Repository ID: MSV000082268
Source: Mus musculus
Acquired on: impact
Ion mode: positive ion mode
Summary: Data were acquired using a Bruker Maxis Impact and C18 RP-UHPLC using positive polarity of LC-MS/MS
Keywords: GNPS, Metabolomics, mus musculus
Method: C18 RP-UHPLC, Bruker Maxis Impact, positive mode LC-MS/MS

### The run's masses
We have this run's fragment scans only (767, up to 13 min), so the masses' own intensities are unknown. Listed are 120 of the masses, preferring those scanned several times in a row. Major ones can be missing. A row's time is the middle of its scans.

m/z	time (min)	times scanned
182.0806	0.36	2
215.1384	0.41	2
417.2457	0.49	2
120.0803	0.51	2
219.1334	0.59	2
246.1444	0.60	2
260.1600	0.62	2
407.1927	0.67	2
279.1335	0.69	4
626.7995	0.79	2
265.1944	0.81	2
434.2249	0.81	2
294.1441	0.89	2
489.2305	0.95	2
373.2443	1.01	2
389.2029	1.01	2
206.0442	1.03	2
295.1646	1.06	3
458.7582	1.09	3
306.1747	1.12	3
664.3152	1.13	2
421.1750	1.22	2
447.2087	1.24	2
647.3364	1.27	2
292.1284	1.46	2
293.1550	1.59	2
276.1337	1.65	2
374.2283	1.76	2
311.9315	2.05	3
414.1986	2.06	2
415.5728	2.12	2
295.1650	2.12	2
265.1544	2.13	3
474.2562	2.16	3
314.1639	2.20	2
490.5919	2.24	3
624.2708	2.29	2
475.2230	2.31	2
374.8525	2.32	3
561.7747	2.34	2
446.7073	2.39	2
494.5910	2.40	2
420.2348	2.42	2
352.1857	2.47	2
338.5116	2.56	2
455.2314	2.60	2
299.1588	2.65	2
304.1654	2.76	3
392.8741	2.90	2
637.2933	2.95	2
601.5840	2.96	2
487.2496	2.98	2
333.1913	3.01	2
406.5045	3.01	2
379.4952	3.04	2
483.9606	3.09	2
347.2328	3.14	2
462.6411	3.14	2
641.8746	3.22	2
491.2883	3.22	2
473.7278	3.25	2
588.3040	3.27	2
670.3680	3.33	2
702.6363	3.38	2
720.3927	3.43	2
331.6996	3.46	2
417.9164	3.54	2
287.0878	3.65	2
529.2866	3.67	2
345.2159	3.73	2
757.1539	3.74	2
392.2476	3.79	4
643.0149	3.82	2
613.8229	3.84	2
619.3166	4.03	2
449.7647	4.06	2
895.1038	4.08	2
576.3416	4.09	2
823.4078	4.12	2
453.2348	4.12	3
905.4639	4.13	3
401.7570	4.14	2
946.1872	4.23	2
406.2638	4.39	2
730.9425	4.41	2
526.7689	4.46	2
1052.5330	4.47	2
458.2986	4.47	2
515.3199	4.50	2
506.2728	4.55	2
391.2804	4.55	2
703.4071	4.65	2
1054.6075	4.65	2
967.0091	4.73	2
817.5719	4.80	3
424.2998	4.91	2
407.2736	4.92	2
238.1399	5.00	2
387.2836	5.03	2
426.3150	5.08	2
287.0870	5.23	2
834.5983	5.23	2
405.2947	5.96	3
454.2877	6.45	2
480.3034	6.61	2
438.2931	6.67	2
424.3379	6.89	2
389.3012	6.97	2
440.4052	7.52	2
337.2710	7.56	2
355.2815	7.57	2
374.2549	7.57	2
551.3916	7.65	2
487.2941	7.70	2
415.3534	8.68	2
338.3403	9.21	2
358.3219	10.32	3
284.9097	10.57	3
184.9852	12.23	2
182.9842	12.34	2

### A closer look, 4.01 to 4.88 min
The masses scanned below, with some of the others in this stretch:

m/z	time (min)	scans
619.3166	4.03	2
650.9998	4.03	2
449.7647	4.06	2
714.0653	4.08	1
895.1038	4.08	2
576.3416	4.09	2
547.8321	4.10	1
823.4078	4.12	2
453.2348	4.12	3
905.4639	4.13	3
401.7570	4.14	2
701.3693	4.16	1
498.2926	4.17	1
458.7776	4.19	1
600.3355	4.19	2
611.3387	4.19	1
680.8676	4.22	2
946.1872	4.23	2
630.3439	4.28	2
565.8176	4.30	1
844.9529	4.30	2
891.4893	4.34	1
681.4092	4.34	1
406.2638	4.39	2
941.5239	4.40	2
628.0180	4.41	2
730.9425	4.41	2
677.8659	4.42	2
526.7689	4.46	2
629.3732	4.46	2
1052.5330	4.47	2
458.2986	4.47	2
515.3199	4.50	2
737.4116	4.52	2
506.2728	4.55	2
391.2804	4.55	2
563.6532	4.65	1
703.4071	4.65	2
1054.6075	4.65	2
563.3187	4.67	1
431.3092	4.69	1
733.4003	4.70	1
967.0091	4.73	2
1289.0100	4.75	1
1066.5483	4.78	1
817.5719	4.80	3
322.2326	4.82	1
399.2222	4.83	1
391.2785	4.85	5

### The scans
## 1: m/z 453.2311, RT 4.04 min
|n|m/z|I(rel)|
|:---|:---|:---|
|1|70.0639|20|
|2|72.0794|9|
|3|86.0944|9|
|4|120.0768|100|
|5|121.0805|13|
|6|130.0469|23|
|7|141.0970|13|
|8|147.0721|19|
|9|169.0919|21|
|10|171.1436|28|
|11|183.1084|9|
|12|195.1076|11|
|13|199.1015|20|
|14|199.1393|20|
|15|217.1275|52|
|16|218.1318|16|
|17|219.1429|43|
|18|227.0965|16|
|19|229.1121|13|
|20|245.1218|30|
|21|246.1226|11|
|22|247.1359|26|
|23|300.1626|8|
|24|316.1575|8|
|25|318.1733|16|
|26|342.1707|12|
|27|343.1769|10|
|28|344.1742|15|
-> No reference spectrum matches. Formula: undetermined. Small ions: 72.0794 C4H10N+, 70.0639 C4H8N+. Possible markers: 70.0639 (proline immonium).

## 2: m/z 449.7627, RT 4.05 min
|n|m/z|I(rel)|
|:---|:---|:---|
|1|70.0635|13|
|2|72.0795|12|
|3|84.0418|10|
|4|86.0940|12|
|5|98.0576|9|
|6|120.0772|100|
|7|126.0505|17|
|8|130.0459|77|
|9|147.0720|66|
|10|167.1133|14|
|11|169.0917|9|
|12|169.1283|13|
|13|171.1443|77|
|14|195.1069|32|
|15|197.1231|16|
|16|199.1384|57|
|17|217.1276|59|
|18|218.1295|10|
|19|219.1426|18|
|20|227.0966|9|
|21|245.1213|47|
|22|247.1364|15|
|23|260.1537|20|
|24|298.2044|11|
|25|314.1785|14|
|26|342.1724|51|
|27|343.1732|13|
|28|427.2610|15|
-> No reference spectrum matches. Formula: undetermined. Small ions: 72.0795 C4H10N+, 70.0635 C4H8N+.

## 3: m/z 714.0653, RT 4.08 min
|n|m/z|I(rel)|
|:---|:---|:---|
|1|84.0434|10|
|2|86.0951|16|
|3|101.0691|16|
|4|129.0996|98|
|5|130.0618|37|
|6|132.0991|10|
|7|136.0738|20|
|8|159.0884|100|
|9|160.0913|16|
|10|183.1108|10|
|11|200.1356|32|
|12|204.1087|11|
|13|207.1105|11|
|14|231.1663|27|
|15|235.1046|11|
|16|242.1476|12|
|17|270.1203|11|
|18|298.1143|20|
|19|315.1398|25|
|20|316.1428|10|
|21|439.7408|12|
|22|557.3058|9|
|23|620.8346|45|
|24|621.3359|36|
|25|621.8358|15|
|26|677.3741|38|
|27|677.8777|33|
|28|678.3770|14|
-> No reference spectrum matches. Formula: undetermined. Small ions: 101.0691 C4H9N2O+, 86.0951 C5H12N+. Possible markers: 86.0951 (leucine or isoleucine immonium).

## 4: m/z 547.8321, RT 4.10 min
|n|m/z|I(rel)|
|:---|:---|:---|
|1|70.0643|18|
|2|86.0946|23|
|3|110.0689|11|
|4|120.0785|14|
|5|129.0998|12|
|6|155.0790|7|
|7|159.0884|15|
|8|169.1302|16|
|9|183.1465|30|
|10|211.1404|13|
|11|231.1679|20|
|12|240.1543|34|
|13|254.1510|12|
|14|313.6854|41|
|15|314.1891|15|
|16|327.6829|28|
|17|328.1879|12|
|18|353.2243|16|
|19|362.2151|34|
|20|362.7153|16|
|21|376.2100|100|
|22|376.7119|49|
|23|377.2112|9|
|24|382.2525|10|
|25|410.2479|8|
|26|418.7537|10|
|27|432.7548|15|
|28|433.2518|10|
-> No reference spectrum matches. Formula: undetermined. Small ions: 86.0946 C5H12N+, 70.0643 C4H8N+. Possible markers: 86.0946 (leucine or isoleucine immonium), 70.0643 (proline immonium).

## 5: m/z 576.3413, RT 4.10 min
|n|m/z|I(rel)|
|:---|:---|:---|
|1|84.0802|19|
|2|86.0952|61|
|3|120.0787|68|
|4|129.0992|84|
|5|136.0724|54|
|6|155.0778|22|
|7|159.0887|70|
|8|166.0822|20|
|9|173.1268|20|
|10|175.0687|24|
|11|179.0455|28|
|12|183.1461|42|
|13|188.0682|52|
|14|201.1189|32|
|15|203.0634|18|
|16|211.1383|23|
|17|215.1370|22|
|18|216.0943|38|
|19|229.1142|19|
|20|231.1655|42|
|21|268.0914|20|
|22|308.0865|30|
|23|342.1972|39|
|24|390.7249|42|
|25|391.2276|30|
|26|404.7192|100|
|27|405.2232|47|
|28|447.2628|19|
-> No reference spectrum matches. Formula: undetermined. Small ions: 86.0952 C5H12N+, 84.0802 C5H10N+. Possible markers: 86.0952 (leucine or isoleucine immonium), 84.0802 (lysine or pipecolate immonium).

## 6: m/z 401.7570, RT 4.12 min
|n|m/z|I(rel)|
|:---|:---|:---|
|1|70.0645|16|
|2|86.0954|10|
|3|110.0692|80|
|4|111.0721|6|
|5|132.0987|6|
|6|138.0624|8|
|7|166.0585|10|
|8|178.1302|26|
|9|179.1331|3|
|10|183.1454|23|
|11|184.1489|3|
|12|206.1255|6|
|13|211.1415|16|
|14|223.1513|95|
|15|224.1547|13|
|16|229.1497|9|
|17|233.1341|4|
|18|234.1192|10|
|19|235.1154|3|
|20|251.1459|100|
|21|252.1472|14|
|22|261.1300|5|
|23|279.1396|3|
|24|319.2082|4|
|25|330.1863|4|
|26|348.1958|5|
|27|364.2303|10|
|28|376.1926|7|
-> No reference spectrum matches. Formula: undetermined. Small ions: 86.0954 C5H12N+, 70.0645 C4H8N+. Possible markers: 70.0645 (proline immonium).

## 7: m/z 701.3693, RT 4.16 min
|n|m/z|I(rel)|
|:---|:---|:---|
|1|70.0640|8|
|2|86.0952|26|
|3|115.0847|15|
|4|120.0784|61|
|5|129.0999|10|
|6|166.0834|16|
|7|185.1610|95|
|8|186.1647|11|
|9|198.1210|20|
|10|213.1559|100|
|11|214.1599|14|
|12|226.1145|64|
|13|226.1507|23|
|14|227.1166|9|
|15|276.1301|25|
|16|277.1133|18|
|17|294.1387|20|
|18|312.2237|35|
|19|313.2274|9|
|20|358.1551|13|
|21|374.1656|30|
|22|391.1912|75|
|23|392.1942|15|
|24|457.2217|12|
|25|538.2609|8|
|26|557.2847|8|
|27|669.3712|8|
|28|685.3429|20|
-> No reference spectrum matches. Formula: undetermined. Small ions: 115.0847 C5H11N2O+, 86.0952 C5H12N+, 70.0640 C4H8N+. Possible markers: 86.0952 (leucine or isoleucine immonium).

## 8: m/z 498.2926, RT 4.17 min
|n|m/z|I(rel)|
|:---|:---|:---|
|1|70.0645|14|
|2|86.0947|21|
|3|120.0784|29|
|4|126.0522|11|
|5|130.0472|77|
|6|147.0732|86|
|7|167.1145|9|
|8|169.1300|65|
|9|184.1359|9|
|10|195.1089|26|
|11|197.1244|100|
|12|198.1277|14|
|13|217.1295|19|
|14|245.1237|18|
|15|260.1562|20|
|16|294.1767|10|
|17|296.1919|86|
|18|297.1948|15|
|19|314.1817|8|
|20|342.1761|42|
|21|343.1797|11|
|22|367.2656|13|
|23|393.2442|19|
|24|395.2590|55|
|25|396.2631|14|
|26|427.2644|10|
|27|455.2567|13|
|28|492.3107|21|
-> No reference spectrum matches. Formula: undetermined. Small ions: 86.0947 C5H12N+, 70.0645 C4H8N+. Possible markers: 86.0947 (leucine or isoleucine immonium).

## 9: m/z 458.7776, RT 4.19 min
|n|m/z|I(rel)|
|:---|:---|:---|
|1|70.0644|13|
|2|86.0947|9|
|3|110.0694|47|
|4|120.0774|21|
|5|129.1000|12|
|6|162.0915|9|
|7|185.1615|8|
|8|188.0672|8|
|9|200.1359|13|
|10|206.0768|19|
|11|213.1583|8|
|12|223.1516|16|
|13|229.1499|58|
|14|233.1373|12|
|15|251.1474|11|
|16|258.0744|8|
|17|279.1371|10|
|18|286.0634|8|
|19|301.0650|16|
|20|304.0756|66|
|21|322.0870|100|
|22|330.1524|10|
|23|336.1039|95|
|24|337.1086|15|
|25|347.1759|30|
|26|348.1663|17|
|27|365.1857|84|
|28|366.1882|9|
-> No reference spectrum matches. Formula: undetermined. Small ions: 86.0947 C5H12N+, 70.0644 C4H8N+.

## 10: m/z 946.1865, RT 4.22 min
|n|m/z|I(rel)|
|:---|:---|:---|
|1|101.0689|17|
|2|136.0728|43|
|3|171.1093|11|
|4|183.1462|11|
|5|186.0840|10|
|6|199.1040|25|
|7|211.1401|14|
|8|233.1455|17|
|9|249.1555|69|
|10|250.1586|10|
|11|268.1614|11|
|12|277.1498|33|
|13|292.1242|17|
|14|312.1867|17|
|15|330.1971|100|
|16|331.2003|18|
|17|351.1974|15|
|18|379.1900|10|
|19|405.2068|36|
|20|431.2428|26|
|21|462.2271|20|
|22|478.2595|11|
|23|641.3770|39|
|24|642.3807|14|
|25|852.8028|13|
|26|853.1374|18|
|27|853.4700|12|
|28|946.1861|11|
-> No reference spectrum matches. Formula: undetermined. Small ions: 101.0689 C4H9N2O+.

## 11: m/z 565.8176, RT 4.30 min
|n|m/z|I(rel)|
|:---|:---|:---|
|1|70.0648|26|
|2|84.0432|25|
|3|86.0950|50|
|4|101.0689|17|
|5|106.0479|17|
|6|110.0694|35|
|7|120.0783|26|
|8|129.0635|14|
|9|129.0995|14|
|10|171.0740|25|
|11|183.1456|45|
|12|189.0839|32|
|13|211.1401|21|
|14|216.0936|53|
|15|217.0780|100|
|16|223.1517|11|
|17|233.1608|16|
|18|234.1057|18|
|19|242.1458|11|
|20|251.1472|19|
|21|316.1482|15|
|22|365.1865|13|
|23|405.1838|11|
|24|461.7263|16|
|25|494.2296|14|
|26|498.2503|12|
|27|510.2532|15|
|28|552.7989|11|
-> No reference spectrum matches. Formula: undetermined. Small ions: 106.0479 C3H8NO3+, 101.0689 C4H9N2O+, 86.0950 C5H12N+, 70.0648 C4H8N+. Possible markers: 86.0950 (leucine or isoleucine immonium), 70.0648 (proline immonium).

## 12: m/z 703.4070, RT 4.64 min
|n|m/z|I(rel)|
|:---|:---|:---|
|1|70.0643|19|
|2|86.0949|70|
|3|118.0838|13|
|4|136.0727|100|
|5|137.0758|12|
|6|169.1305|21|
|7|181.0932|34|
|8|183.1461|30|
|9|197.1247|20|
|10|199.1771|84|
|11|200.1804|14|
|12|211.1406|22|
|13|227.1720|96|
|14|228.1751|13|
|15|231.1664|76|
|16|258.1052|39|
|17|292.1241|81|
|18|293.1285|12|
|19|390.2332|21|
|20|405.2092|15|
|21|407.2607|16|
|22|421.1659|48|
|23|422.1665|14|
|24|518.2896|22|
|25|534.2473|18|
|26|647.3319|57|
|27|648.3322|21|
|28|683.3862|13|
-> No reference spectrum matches. Formula: undetermined. Small ions: 86.0949 C5H12N+, 70.0643 C4H8N+. Possible markers: 86.0949 (leucine or isoleucine immonium), 70.0643 (proline immonium).

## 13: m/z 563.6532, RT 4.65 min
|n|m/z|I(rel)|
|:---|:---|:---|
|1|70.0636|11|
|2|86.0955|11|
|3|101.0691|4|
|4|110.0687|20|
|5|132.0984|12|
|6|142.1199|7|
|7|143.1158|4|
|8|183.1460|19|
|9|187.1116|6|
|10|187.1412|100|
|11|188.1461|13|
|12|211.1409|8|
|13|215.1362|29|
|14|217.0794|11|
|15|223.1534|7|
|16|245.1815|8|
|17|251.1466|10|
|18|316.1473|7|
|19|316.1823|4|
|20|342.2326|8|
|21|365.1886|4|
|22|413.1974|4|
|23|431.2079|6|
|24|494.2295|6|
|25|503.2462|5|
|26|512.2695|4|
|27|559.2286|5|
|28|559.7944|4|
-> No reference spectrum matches. Formula: undetermined. Small ions: 86.0955 C5H12N+, 70.0636 C4H8N+.

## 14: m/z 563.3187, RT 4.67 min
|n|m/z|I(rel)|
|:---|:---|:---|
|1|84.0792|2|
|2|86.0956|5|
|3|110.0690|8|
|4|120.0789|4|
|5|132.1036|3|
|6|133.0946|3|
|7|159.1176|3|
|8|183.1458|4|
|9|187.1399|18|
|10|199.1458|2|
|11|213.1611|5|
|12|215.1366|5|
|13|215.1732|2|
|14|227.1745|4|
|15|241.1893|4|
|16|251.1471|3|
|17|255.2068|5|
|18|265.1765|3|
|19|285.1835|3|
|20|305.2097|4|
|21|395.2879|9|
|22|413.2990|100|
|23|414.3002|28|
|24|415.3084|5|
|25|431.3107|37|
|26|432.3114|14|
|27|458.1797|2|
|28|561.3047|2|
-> Tentative composition C29H48NaO9+. This ion alone may not settle the call.
Assigned peaks:
395.2879 C25H40NaO2+ (loss of C4H8O7)

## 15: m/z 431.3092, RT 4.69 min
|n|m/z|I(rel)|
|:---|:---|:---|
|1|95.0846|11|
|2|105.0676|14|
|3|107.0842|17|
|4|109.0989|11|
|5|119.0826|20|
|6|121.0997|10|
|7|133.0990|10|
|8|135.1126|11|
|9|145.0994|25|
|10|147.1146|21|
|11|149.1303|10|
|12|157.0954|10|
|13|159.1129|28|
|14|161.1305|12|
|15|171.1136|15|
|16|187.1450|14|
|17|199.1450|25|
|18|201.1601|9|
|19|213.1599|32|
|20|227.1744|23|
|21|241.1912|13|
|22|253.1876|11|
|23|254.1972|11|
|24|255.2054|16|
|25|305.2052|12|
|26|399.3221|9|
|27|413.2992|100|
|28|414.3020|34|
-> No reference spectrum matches. Formula: undetermined. Losses from the precursor: H2O to 413.2992.

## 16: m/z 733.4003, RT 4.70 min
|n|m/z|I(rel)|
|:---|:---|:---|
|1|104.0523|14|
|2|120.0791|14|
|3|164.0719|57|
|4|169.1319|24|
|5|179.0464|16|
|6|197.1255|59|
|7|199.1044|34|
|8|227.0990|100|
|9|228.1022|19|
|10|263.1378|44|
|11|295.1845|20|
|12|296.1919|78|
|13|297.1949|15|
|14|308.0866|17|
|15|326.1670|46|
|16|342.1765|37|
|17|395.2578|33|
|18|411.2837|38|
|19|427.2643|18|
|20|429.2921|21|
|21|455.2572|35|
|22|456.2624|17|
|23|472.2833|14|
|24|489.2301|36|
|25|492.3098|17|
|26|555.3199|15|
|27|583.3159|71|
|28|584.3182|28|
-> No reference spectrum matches. Formula: undetermined.

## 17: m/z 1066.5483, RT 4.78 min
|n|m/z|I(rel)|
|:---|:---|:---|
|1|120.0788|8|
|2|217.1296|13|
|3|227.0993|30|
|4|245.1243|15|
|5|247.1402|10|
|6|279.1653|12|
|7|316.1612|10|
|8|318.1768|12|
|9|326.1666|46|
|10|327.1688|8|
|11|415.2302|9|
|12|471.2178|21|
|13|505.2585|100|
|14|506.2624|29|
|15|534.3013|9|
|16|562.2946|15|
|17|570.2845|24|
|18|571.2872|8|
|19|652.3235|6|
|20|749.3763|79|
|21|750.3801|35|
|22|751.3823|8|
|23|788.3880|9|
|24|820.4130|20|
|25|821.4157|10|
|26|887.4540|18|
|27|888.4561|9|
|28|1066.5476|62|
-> Ion C56H76N9O12+, likely [M+H]+ of C56H75N9O12; structure open. Likely class: Carboxylic acids and derivatives.
Possible structures for C56H75N9O12 [M+H]+ (probability):
COC(=O)C(Cc1ccccc1)NC(=O)C(NC(=O)C(CCC(=O)O)NC(=O)C1CCCN1C(=O)C(Cc1ccccc1)NC(=O)C1CCCN1C(=O)C(C)NC(=O)C(NC(=O)C(N)Cc1ccccc1)C(C)C)C(C)C (in silico), p=0.15
other, p=0.85

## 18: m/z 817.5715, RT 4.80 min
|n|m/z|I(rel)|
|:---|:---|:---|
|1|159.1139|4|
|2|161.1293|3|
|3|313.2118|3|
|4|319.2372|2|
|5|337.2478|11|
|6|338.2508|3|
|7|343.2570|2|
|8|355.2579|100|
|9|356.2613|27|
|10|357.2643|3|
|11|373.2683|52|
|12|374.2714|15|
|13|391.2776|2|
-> Tentative composition C48H81O10+. This scan alone may not settle the call.
Assigned peaks:
373.2683 C24H37O3+
355.2579 C24H35O2+
337.2478 C24H33O+

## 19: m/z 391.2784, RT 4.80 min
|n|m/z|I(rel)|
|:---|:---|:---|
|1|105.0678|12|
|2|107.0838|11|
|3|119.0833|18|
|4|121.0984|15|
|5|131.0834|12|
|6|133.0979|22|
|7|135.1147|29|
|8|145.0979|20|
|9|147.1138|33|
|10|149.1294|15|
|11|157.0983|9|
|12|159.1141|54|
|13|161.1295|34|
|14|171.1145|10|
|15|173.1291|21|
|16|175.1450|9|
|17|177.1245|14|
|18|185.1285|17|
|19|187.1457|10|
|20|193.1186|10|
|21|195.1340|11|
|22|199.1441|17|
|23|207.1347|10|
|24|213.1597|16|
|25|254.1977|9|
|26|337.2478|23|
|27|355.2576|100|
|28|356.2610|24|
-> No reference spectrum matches. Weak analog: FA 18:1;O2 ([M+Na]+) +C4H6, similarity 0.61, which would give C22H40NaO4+. Formula: undetermined. Losses from the precursor: 2 H2O to 355.2576, 3 H2O to 337.2478.

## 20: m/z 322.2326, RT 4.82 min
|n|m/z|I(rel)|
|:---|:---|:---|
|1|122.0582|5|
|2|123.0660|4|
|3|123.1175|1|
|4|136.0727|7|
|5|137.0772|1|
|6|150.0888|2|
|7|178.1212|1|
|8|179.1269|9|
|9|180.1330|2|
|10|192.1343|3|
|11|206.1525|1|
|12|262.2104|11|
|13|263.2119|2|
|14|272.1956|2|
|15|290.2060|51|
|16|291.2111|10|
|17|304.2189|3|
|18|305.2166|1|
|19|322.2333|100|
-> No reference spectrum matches. Formula: undetermined. Losses from the precursor: CH4O to 290.2060, C2H4O2 to 262.2104.

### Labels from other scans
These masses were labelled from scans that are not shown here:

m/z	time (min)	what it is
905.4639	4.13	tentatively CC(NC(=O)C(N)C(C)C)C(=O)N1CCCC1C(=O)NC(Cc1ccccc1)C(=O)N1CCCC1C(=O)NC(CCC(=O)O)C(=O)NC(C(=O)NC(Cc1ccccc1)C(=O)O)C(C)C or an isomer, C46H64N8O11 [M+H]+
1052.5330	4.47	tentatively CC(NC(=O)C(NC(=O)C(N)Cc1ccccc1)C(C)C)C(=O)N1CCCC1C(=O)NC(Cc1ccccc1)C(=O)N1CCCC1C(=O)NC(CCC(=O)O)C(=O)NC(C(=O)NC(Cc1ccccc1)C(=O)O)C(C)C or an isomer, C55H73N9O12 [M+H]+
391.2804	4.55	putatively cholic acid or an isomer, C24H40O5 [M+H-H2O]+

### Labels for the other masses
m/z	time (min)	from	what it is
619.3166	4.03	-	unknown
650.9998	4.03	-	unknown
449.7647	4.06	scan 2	unknown
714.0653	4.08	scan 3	unknown
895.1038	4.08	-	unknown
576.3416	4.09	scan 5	unknown
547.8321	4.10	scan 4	unknown
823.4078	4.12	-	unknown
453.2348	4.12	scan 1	unknown
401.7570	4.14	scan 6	unknown
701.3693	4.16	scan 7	unknown
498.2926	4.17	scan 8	unknown
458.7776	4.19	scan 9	unknown
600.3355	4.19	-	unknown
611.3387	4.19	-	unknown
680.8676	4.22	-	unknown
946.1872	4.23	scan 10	unknown
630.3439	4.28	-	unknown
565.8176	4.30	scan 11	unknown
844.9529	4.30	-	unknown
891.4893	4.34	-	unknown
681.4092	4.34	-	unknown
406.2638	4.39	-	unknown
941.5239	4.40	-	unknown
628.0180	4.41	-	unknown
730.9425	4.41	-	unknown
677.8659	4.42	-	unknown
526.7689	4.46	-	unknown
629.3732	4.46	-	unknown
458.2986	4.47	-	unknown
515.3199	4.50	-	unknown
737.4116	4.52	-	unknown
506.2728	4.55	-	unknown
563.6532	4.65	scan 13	unknown
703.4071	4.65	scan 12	unknown
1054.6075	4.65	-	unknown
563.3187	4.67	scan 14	tentatively C29H48NaO9+
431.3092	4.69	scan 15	unknown
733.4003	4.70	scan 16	unknown
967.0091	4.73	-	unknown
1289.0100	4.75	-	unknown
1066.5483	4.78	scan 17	probably C56H75N9O12 [M+H]+
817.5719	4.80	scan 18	tentatively C48H81O10+
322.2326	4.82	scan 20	unknown
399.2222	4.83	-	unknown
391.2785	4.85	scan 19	unknown